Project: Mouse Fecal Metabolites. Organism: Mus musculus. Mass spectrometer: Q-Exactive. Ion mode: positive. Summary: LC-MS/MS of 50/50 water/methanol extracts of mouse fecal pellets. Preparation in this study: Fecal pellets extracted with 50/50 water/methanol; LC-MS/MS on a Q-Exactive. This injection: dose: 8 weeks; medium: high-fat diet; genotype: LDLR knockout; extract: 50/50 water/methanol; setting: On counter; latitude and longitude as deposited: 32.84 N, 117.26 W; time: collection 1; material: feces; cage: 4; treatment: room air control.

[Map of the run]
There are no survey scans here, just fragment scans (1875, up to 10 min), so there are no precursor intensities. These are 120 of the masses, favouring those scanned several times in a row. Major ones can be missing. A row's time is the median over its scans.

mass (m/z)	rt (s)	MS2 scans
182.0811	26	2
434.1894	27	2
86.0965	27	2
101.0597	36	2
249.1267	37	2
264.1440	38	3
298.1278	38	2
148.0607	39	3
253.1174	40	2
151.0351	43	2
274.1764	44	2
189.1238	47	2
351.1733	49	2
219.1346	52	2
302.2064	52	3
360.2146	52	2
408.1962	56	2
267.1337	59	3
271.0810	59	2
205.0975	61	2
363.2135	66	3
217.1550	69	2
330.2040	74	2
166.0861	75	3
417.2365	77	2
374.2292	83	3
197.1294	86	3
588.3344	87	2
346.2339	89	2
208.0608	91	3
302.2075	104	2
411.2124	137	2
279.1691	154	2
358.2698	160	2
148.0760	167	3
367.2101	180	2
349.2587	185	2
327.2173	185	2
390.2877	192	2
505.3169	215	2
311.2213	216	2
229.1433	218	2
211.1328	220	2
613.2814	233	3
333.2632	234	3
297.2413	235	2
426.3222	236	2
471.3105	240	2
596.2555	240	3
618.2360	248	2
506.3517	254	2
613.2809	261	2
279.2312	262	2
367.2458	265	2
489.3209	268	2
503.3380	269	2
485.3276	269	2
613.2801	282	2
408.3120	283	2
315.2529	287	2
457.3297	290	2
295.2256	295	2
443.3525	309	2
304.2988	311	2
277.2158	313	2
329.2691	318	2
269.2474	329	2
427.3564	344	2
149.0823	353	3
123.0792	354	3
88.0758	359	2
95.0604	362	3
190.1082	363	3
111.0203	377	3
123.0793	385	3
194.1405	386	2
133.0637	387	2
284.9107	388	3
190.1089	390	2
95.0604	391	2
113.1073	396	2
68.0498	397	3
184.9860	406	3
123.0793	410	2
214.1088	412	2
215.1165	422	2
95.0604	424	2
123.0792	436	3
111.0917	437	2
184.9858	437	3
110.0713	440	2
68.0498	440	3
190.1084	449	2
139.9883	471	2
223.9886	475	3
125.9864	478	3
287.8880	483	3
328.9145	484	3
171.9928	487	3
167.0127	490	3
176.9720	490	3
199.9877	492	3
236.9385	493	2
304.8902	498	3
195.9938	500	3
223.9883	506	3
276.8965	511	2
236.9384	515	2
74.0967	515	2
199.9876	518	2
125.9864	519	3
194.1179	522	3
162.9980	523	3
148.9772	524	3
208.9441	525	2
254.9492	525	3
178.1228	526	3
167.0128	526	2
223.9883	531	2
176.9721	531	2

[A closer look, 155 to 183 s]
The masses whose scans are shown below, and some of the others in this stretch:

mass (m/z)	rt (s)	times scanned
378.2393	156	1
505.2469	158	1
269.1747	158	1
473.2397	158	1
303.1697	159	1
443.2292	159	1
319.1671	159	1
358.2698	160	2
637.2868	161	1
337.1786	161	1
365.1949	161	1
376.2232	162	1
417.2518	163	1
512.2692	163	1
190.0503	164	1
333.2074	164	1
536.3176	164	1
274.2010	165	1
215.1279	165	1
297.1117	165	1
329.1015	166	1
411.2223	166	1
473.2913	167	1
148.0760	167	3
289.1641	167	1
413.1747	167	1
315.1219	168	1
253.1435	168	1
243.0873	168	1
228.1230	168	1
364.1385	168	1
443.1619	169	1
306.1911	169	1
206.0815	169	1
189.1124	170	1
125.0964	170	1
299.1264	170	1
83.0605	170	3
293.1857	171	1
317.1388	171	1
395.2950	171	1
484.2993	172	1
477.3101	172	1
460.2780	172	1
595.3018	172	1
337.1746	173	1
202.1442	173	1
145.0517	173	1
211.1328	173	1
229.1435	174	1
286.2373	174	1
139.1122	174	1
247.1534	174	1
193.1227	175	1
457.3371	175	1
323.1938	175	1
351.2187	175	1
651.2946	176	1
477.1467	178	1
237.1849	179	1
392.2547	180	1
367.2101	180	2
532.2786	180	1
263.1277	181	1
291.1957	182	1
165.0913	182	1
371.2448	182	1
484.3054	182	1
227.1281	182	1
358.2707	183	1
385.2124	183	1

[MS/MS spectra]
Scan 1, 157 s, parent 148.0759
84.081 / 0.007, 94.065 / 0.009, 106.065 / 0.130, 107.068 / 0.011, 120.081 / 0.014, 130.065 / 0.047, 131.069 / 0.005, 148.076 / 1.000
Composition C9H10NO+; not identified further. Estimated probability 1.00.
Assigned peaks:
94.065 = C6H8N+ (loss of C3H2O)
106.065 = C7H8N+ (loss of C2H2O)
120.081 = C8H10N+ (loss of CO)
130.065 = C9H8N+ (loss of H2O)
148.076 = precursor

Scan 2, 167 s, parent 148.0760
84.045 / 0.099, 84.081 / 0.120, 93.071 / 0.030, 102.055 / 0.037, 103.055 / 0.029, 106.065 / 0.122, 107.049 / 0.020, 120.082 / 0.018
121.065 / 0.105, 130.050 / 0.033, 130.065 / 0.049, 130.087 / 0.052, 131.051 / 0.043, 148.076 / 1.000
Composition C9H10NO+; not identified further. Estimated probability 0.97.
Assigned peaks:
84.045 = C4H6NO+ (loss of C5H4)
93.071 = C7H9+ (loss of C2HNO)
103.055 = C8H7+ (loss of CH3NO)
106.065 = C7H8N+ (loss of C2H2O)
107.049 = C7H7O+ (loss of C2H3N)
121.065 = C8H9O+ (loss of HCN)
130.065 = C9H8N+ (loss of H2O)
148.076 = precursor

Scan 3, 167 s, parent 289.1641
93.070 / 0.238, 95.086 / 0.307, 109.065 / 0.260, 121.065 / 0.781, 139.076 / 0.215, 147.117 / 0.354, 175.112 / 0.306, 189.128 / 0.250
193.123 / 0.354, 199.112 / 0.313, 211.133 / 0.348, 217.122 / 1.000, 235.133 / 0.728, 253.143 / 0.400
C14H25O6+; most likely C14H24O6 as [M+H]+. No structure assigned. Estimated probability 0.99.
Chance of each structure for C14H24O6 [M+H]+:
0.30 3,10-dihydroxy-4,9-dimethyldodec-6-enedioic acid, CC(CC=CCC(C)C(O)CC(=O)O)C(O)CC(=O)O
0.70 something else
Assigned peaks:
93.070 = C7H9+
95.086 = C7H11+
109.065 = C7H9O+
121.065 = C8H9O+
139.076 = C8H11O2+
147.117 = C11H15+
175.112 = C12H15O+
189.128 = C13H17O+
193.123 = C12H17O2+
199.112 = C14H15O+
211.133 = C12H19O3+ (loss of C2H6O3)
217.122 = C14H17O2+
235.133 = C14H19O3+ (loss of 3 H2O)
253.143 = C14H21O4+ (loss of 2 H2O)

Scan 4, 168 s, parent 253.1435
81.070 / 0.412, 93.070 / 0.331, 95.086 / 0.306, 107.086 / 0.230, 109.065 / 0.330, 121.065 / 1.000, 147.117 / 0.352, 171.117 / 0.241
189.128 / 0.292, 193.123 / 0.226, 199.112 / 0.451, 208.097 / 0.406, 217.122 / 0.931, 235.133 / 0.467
Elutes with scan 3, and the two masses fit one molecule, C14H24O6, as [M+H]+ there and [M+H-2H2O]+ here. That would make the ion C14H21O4+.
Assigned peaks:
81.070 = C6H9+
93.070 = C7H9+
95.086 = C7H11+
107.086 = C8H11+
109.065 = C7H9O+
121.065 = C8H9O+
147.117 = C11H15+
171.117 = C13H15+
189.128 = C13H17O+ (loss of CH2O2 + H2O)
193.123 = C12H17O2+ (loss of C2H4O2)
199.112 = C14H15O+ (loss of 3 H2O)
217.122 = C14H17O2+ (loss of 2 H2O)
235.133 = C14H19O3+ (loss of H2O)

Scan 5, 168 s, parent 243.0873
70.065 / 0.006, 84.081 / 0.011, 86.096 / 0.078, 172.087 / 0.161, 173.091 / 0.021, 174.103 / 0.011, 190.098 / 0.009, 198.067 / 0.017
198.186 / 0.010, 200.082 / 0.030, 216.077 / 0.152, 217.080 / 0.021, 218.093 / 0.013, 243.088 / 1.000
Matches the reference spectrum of lumichrome. Formula C12H10N4O2, ion [M+H]+, structure Cc1cc2nc3[nH]c(=O)[nH]c(=O)c3nc2cc1C. Regioisomers cannot be ruled out by MS2.
Assigned peaks:
172.087 = C10H10N3+ (loss of C2HNO2)
198.067 = C11H8N3O+ (loss of CH3NO)
200.082 = C11H10N3O+ (loss of HNCO)
216.077 = C11H10N3O2+ (loss of HCN)
243.088 = precursor

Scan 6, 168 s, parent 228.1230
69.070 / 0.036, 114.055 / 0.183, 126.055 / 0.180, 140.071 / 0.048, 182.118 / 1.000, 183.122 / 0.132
C11H18NO4+; most likely C11H17NO4 as [M+H]+. No structure assigned. Estimated probability 0.99. Class: Carboxylic acids and derivatives.
Chance of each structure for C11H17NO4 [M+H]+:
0.15 2-(2,6-dioxopiperidin-1-yl)-4-methylpentanoic acid, CC(C)CC(C(=O)O)N1C(=O)CCCC1=O
0.14 2-(2,6-dioxopiperidin-1-yl)-3-methylpentanoic acid, CCC(C)C(C(=O)O)N1C(=O)CCCC1=O
0.08 2-(2,6-dioxopiperidin-1-yl)hexanoic acid, CCCCC(C(=O)O)N1C(=O)CCCC1=O
0.63 something else
Assigned peaks:
114.055 = C5H8NO2+
126.055 = C6H8NO2+
140.071 = C7H10NO2+ (loss of C4H8O2)
182.118 = C10H16NO2+ (loss of CH2O2)

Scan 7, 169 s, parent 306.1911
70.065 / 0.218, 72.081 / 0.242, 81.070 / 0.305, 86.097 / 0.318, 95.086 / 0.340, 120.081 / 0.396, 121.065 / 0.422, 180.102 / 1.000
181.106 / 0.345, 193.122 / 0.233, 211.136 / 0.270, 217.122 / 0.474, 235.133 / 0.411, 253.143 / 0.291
Elutes with scan 3, and the two masses fit one molecule, C14H24O6, as [M+H]+ there and [M+NH4]+ here. So this ion is probably C14H28NO6+.
Assigned peaks:
81.070 = C6H9+
95.086 = C7H11+
121.065 = C8H9O+
193.122 = C12H17O2+
217.122 = C14H17O2+
235.133 = C14H19O3+
253.143 = C14H21O4+ (loss of 2 H2O + NH3)

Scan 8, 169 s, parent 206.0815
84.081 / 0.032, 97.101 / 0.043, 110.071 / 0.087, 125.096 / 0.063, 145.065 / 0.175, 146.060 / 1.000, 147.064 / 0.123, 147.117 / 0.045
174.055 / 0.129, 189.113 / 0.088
C11H12NO3+; most likely C11H11NO3 as [M+H]+. No structure assigned. Estimated probability 0.93.
Chance of each structure for C11H11NO3 [M+H]+:
0.40 Methyl oxindole-3-acetate, COC(=O)CC1C(=O)Nc2ccccc21
0.60 something else
Assigned peaks:
145.065 = C10H9O+ (loss of CH3NO2)
146.060 = C9H8NO+ (loss of C2H4O2)
174.055 = C10H8NO2+ (loss of CH4O)

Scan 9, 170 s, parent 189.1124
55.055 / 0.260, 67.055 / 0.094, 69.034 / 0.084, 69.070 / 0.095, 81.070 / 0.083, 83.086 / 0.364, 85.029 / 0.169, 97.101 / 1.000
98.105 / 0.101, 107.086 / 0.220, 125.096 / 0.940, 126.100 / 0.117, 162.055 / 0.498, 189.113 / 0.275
C9H17O4+; most likely C9H16O4 as [M+H]+. No structure assigned. Estimated probability 0.95. Class: Fatty Acyls.
Chance of each structure for C9H16O4 [M+H]+:
0.50 Azelaic acid, O=C(O)CCCCCCCC(=O)O
0.03 3-ethylheptanedioic acid, CCC(CCCC(=O)O)CC(=O)O
0.03 3,4-dimethylheptanedioic acid, CC(CCC(=O)O)C(C)CC(=O)O
0.44 something else
Assigned peaks:
55.055 = C4H7+
67.055 = C5H7+
69.034 = C4H5O+
69.070 = C5H9+
81.070 = C6H9+
83.086 = C6H11+
85.029 = C4H5O2+
97.101 = C7H13+ (loss of C2H4O4)
107.086 = C8H11+
125.096 = C8H13O+ (loss of CH2O2 + H2O)
189.113 = precursor

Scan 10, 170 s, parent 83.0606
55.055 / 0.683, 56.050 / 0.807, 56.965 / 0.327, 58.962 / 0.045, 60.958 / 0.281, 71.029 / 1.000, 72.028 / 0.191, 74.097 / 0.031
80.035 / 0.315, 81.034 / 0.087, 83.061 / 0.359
Composition C4H7N2+; not identified further. This scan alone may not settle the call.

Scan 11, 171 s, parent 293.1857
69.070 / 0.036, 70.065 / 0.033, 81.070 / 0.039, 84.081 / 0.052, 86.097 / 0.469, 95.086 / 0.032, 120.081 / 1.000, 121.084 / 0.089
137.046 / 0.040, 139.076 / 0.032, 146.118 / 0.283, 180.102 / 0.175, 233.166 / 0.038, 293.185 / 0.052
C16H25N2O3+; most likely C16H24N2O3 as [M+H]+. No structure assigned. Estimated probability 0.96. Class: Carboxylic acids and derivatives.
Chance of each structure for C16H24N2O3 [M+H]+:
0.20 COC(=O)C(CC(C)C)NC(=O)C(N)Cc1ccccc1
0.80 something else
Assigned peaks:
84.081 = C5H10N+
86.097 = C5H12N+
120.081 = C8H10N+
146.118 = C7H16NO2+
180.102 = C10H14NO2+
293.185 = precursor

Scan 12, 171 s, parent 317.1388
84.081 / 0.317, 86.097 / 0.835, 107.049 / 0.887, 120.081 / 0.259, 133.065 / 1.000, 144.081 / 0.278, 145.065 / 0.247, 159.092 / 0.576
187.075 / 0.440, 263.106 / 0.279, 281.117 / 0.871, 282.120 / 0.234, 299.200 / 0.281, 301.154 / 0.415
Precursor loses 2 H2O to 281.117, 3 H2O to 263.106. Small ions: 144.081 C10H10N+, 120.081 C8H10N+, 86.097 C5H12N+, 84.081 C5H10N+. Commonly read as 120.081 (phenylalanine immonium), 86.097 (leucine or isoleucine immonium), 84.081 (lysine or pipecolate immonium), though other structures fit.

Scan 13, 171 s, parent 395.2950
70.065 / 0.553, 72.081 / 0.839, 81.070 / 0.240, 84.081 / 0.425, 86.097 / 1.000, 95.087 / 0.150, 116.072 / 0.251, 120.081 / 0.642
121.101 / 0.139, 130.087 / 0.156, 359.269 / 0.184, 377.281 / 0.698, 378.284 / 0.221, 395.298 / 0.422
Small ions: 120.081 C8H10N+, 95.087 C7H11+, 86.097 C5H12N+, 84.081 C5H10N+, 81.070 C6H9+, 72.081 C4H10N+, 70.065 C4H8N+. Commonly read as 120.081 (phenylalanine immonium), 86.097 (leucine or isoleucine immonium), 84.081 (lysine or pipecolate immonium), though other structures fit.

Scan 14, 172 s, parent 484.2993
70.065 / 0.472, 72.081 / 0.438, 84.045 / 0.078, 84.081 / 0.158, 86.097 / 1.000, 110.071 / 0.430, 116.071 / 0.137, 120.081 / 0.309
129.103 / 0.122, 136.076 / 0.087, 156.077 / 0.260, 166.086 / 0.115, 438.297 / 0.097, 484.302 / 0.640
Small ions: 120.081 C8H10N+, 116.071 C5H10NO2+, 86.097 C5H12N+, 84.081 C5H10N+, 84.045 C4H6NO+, 72.081 C4H10N+, 70.065 C4H8N+. Commonly read as 120.081 (phenylalanine immonium), 86.097 (leucine or isoleucine immonium), 84.081 (lysine or pipecolate immonium), though other structures fit. Formula candidates: C28H42N3O2S+ 0.28; C24H42N3O7+ 0.19.

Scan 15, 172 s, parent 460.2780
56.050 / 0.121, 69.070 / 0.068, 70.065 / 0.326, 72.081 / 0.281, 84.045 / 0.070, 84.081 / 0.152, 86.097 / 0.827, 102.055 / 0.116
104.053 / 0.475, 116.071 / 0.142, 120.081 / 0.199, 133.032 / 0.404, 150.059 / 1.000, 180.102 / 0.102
Small ions: 120.081 C8H10N+, 116.071 C5H10NO2+, 102.055 C4H8NO2+, 86.097 C5H12N+, 84.081 C5H10N+, 84.045 C4H6NO+, 72.081 C4H10N+, 70.065 C4H8N+, 69.070 C5H9+, 56.050 C3H6N+. Commonly read as 120.081 (phenylalanine immonium), 86.097 (leucine or isoleucine immonium), 84.081 (lysine or pipecolate immonium), though other structures fit.

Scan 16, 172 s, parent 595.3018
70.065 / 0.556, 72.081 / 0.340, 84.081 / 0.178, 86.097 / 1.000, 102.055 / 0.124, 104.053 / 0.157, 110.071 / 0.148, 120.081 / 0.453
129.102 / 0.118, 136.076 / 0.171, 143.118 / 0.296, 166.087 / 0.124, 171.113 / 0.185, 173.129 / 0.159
Small ions: 120.081 C8H10N+, 102.055 C4H8NO2+, 86.097 C5H12N+, 84.081 C5H10N+, 72.081 C4H10N+, 70.065 C4H8N+. Commonly read as 120.081 (phenylalanine immonium), 86.097 (leucine or isoleucine immonium), 84.081 (lysine or pipecolate immonium), though other structures fit.

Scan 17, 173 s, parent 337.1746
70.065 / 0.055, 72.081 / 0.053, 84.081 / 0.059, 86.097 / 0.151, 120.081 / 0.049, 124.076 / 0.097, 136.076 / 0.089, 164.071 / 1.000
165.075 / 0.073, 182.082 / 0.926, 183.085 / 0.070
C17H25N2O5+; most likely C17H24N2O5 as [M+H]+. No structure assigned. This scan alone may not settle the call. Estimated probability 0.80.
Assigned peaks:
70.065 = C4H8N+
72.081 = C4H10N+
84.081 = C5H10N+
86.097 = C5H12N+
120.081 = C8H10N+
124.076 = C7H10NO+
136.076 = C8H10NO+
164.071 = C9H10NO2+
182.082 = C9H12NO3+

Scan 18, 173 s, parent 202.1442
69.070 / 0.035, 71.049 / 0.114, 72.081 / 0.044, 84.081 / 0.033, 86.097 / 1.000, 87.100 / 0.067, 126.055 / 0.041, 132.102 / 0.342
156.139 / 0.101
C10H20NO3+; most likely C10H19NO3 as [M+H]+. No structure assigned. Estimated probability 0.98. Class: Carboxylic acids and derivatives.
Assigned peaks:
71.049 = C4H7O+
72.081 = C4H10N+
86.097 = C5H12N+
132.102 = C6H14NO2+ (loss of C4H6O)
156.139 = C9H18NO+ (loss of CH2O2)

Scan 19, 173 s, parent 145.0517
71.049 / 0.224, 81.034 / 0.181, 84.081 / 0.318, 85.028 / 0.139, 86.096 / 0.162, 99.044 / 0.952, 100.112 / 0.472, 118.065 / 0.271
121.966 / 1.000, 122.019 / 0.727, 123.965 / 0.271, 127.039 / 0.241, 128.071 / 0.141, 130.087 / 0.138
Small ions: 84.081 C5H10N+. Commonly read as 84.081 (lysine or pipecolate immonium), though other structures fit.

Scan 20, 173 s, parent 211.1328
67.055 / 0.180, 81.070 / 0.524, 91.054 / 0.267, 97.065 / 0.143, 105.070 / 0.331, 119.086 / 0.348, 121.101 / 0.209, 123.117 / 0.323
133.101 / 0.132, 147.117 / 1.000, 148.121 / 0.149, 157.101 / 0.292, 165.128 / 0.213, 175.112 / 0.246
Composition C12H19O3+; not identified further. Possibly formed in the source. Estimated probability 1.00.
Assigned peaks:
67.055 = C5H7+
81.070 = C6H9+
91.054 = C7H7+
97.065 = C6H9O+
105.070 = C8H9+
119.086 = C9H11+ (loss of C3H8O3)
123.117 = C9H15+ (loss of C3H4O3)
133.101 = C10H13+ (loss of C2H6O3)
147.117 = C11H15+ (loss of CH2O2 + H2O)
157.101 = C12H13+ (loss of 3 H2O)
165.128 = C11H17O+ (loss of CH2O2)
175.112 = C12H15O+ (loss of 2 H2O)

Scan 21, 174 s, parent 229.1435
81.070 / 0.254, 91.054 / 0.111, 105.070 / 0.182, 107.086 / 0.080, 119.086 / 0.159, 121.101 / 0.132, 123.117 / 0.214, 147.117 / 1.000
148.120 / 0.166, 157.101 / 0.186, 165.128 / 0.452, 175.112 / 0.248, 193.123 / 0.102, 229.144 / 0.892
Composition C12H21O4+; not identified further. Estimated probability 1.00.
Assigned peaks:
81.070 = C6H9+
91.054 = C7H7+
105.070 = C8H9+
107.086 = C8H11+
119.086 = C9H11+
123.117 = C9H15+
147.117 = C11H15+
157.101 = C12H13+
165.128 = C11H17O+ (loss of CH2O2 + H2O)
175.112 = C12H15O+ (loss of 3 H2O)
193.123 = C12H17O2+ (loss of 2 H2O)
229.144 = precursor

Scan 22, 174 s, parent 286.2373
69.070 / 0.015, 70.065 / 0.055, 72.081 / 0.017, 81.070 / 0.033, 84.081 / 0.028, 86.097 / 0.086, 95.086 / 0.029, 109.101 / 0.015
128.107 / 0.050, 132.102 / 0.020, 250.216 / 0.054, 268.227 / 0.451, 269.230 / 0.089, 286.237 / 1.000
C16H32NO3+; most likely C16H31NO3 as [M+H]+. No structure assigned. Estimated probability 0.85.
Chance of each structure for C16H31NO3 [M+H]+:
0.13 CC1NC(CCCCCCCCCC(=O)O)CCC1O (in silico)
0.87 something else
Assigned peaks:
70.065 = C4H8N+
81.070 = C6H9+
84.081 = C5H10N+
86.097 = C5H12N+
95.086 = C7H11+
128.107 = C7H14NO+
132.102 = C6H14NO2+
250.216 = C16H28NO+ (loss of 2 H2O)
268.227 = C16H30NO2+ (loss of H2O)
286.237 = precursor

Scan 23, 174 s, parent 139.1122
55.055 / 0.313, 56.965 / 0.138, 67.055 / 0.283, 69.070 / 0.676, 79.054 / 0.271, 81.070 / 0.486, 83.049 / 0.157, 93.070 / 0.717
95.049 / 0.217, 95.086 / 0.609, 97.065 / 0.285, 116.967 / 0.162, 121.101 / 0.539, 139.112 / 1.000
Composition C9H15O+; not identified further. Estimated probability 1.00.
Assigned peaks:
55.055 = C4H7+ (loss of C5H8O)
67.055 = C5H7+ (loss of C4H8O)
69.070 = C5H9+ (loss of C4H6O)
79.054 = C6H7+ (loss of C3H8O)
81.070 = C6H9+ (loss of C3H6O)
83.049 = C5H7O+ (loss of C4H8)
93.070 = C7H9+ (loss of C2H6O)
95.049 = C6H7O+ (loss of C3H8)
95.086 = C7H11+ (loss of C2H4O)
97.065 = C6H9O+ (loss of C3H6)
139.112 = precursor

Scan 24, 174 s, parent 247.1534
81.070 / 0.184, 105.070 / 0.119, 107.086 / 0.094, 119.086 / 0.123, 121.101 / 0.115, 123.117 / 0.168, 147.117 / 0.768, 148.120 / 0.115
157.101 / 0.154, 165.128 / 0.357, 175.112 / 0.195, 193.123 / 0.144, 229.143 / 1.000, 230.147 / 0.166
C12H23O5+; most likely C12H22O5 as [M+H]+. No structure assigned. Estimated probability 0.99.
Assigned peaks:
81.070 = C6H9+
105.070 = C8H9+
107.086 = C8H11+
119.086 = C9H11+
123.117 = C9H15+
147.117 = C11H15+
157.101 = C12H13+
165.128 = C11H17O+
175.112 = C12H15O+
193.123 = C12H17O2+ (loss of 3 H2O)
229.143 = C12H21O4+ (loss of H2O)

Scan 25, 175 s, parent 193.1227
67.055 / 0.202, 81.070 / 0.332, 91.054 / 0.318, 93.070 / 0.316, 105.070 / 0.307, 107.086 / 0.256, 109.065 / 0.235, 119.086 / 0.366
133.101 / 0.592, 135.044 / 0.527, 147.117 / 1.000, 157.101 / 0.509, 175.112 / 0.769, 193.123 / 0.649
Composition C12H17O2+; not identified further. Possibly formed in the source. Estimated probability 1.00.
Assigned peaks:
67.055 = C5H7+
81.070 = C6H9+
91.054 = C7H7+
93.070 = C7H9+
105.070 = C8H9+ (loss of C4H8O2)
107.086 = C8H11+ (loss of C4H6O2)
109.065 = C7H9O+ (loss of C5H8O)
119.086 = C9H11+ (loss of C3H6O2)
133.101 = C10H13+ (loss of C2H4O2)
135.044 = C8H7O2+ (loss of C4H10)
147.117 = C11H15+ (loss of CH2O2)
157.101 = C12H13+ (loss of 2 H2O)
175.112 = C12H15O+ (loss of H2O)
193.123 = precursor

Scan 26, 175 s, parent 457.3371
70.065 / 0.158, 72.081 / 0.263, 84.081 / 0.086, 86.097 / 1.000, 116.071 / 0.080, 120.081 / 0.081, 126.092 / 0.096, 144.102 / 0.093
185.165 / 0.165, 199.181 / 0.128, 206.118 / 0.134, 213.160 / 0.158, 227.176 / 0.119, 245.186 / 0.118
C23H45N4O5+; most likely C23H44N4O5 as [M+H]+. No structure assigned. Estimated probability 0.94.
Assigned peaks:
70.065 = C4H8N+
72.081 = C4H10N+
84.081 = C5H10N+
86.097 = C5H12N+
116.071 = C5H10NO2+
120.081 = C8H10N+
126.092 = C7H12NO+
144.102 = C7H14NO2+
185.165 = C10H21N2O+
199.181 = C11H23N2O+
206.118 = C12H16NO2+
213.160 = C11H21N2O2+
227.176 = C12H23N2O2+
245.186 = C12H25N2O3+

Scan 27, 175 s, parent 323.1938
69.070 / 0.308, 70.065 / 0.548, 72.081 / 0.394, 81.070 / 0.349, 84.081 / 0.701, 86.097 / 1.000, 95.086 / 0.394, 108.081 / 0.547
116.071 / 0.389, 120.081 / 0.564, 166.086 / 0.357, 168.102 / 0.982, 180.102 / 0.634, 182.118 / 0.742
Best ion formula, uncertain: C17H27N2O4+. This ion alone may not settle the call. Estimated probability 0.69.
Assigned peaks:
69.070 = C5H9+
70.065 = C4H8N+
72.081 = C4H10N+
81.070 = C6H9+
84.081 = C5H10N+
86.097 = C5H12N+
95.086 = C7H11+
108.081 = C7H10N+
116.071 = C5H10NO2+
120.081 = C8H10N+
166.086 = C9H12NO2+
168.102 = C9H14NO2+
180.102 = C10H14NO2+
182.118 = C10H16NO2+

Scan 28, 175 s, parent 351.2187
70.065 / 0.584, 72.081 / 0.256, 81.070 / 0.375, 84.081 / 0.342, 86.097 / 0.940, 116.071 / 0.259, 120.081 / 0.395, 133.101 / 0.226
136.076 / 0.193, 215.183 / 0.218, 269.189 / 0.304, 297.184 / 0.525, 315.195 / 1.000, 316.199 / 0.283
Small ions: 133.101 C10H13+, 120.081 C8H10N+, 116.071 C5H10NO2+, 86.097 C5H12N+, 84.081 C5H10N+, 81.070 C6H9+, 72.081 C4H10N+, 70.065 C4H8N+. Commonly read as 120.081 (phenylalanine immonium), 86.097 (leucine or isoleucine immonium), 84.081 (lysine or pipecolate immonium), though other structures fit.

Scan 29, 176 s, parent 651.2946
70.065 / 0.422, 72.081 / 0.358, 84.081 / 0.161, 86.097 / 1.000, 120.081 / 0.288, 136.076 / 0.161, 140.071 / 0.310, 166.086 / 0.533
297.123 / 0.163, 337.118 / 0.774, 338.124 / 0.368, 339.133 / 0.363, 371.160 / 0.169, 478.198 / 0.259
Small ions: 120.081 C8H10N+, 86.097 C5H12N+, 84.081 C5H10N+, 72.081 C4H10N+, 70.065 C4H8N+. Commonly read as 120.081 (phenylalanine immonium), 86.097 (leucine or isoleucine immonium), 84.081 (lysine or pipecolate immonium), though other structures fit.

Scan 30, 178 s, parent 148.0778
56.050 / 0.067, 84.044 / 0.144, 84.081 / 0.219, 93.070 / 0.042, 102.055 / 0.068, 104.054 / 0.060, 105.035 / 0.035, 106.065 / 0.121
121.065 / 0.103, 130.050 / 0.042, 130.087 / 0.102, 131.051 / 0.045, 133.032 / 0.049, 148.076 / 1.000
Precursor loses NH3 to 131.051. Small ions: 106.065 C7H8N+, 84.081 C5H10N+, 56.050 C3H6N+. Commonly read as 84.081 (lysine or pipecolate immonium), though other structures fit.

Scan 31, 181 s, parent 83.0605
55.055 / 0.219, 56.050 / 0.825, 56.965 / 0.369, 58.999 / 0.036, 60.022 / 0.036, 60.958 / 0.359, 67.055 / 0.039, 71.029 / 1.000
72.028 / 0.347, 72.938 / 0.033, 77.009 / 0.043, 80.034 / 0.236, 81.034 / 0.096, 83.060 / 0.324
Composition C4H7N2+; not identified further. This scan alone may not settle the call. Much of the strong signal is not assigned to this ion.

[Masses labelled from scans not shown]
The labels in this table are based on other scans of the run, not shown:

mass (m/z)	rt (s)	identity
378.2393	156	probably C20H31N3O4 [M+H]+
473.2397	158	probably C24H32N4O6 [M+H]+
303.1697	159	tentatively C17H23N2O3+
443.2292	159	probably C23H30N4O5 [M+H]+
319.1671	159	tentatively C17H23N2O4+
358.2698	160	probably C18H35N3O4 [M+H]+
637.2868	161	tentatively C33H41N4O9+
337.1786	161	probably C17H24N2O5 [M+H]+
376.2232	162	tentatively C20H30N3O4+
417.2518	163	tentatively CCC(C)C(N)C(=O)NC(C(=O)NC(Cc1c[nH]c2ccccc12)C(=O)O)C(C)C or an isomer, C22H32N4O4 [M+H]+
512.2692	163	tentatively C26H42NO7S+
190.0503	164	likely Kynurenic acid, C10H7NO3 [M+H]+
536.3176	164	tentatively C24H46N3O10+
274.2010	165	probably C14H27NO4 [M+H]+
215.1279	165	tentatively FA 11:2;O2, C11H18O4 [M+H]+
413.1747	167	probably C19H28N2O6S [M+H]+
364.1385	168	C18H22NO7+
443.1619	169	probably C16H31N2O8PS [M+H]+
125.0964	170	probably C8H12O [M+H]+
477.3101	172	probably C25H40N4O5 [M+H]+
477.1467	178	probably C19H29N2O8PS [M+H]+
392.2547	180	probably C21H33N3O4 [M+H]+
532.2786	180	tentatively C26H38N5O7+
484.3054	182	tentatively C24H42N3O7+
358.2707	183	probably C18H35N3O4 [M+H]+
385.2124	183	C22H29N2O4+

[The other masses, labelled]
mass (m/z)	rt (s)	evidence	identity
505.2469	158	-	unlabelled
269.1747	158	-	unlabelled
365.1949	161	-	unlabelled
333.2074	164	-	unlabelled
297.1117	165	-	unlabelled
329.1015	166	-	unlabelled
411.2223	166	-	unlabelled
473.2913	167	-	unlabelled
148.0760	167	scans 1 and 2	C9H10NO+
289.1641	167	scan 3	probably C14H24O6 [M+H]+
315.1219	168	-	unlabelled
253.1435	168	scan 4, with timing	probably [M+H-2H2O]+ of the molecule that gives 289.1641 (C14H24O6)
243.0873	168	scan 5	putatively lumichrome, C12H10N4O2 [M+H]+
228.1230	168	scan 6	probably C11H17NO4 [M+H]+
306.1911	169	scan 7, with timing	probably [M+NH4]+ of the molecule that gives 289.1641 (C14H24O6)
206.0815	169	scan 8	probably C11H11NO3 [M+H]+
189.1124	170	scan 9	probably C9H16O4 [M+H]+
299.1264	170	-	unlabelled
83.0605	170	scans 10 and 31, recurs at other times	probably C4H7N2+ (perhaps background, or a peak's tail)
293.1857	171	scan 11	probably C16H24N2O3 [M+H]+
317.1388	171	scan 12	unlabelled
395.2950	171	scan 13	unlabelled
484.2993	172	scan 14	unlabelled
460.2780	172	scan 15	unlabelled
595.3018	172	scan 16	unlabelled
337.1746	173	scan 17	probably C17H24N2O5 [M+H]+
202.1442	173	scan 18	probably C10H19NO3 [M+H]+
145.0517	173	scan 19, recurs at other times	unlabelled (perhaps background, or a peak's tail)
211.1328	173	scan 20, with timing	probably [M+H-2H2O]+ of the molecule that gives 247.1534 (C12H22O5)
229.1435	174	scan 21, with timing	probably [M+H-H2O]+ of the molecule that gives 247.1534 (C12H22O5)
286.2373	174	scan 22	probably C16H31NO3 [M+H]+
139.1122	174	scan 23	C9H15O+
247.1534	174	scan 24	probably C12H22O5 [M+H]+
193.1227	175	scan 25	C12H17O2+
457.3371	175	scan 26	probably C23H44N4O5 [M+H]+
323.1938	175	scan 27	tentatively C17H27N2O4+
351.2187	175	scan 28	unlabelled
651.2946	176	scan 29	unlabelled
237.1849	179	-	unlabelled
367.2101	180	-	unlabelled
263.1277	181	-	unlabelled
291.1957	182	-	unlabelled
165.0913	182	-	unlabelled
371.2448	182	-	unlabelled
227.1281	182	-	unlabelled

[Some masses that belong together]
- At 167 s, 3 masses probably come from one molecule, C14H24O6: 289.1641 [M+H]+, 306.1911 [M+NH4]+ and 253.1435 [M+H-2H2O]+.
- At 174 s, 3 masses probably come from one molecule, C12H22O5: 247.1534 [M+H]+, 229.1435 [M+H-H2O]+ and 211.1328 [M+H-2H2O]+.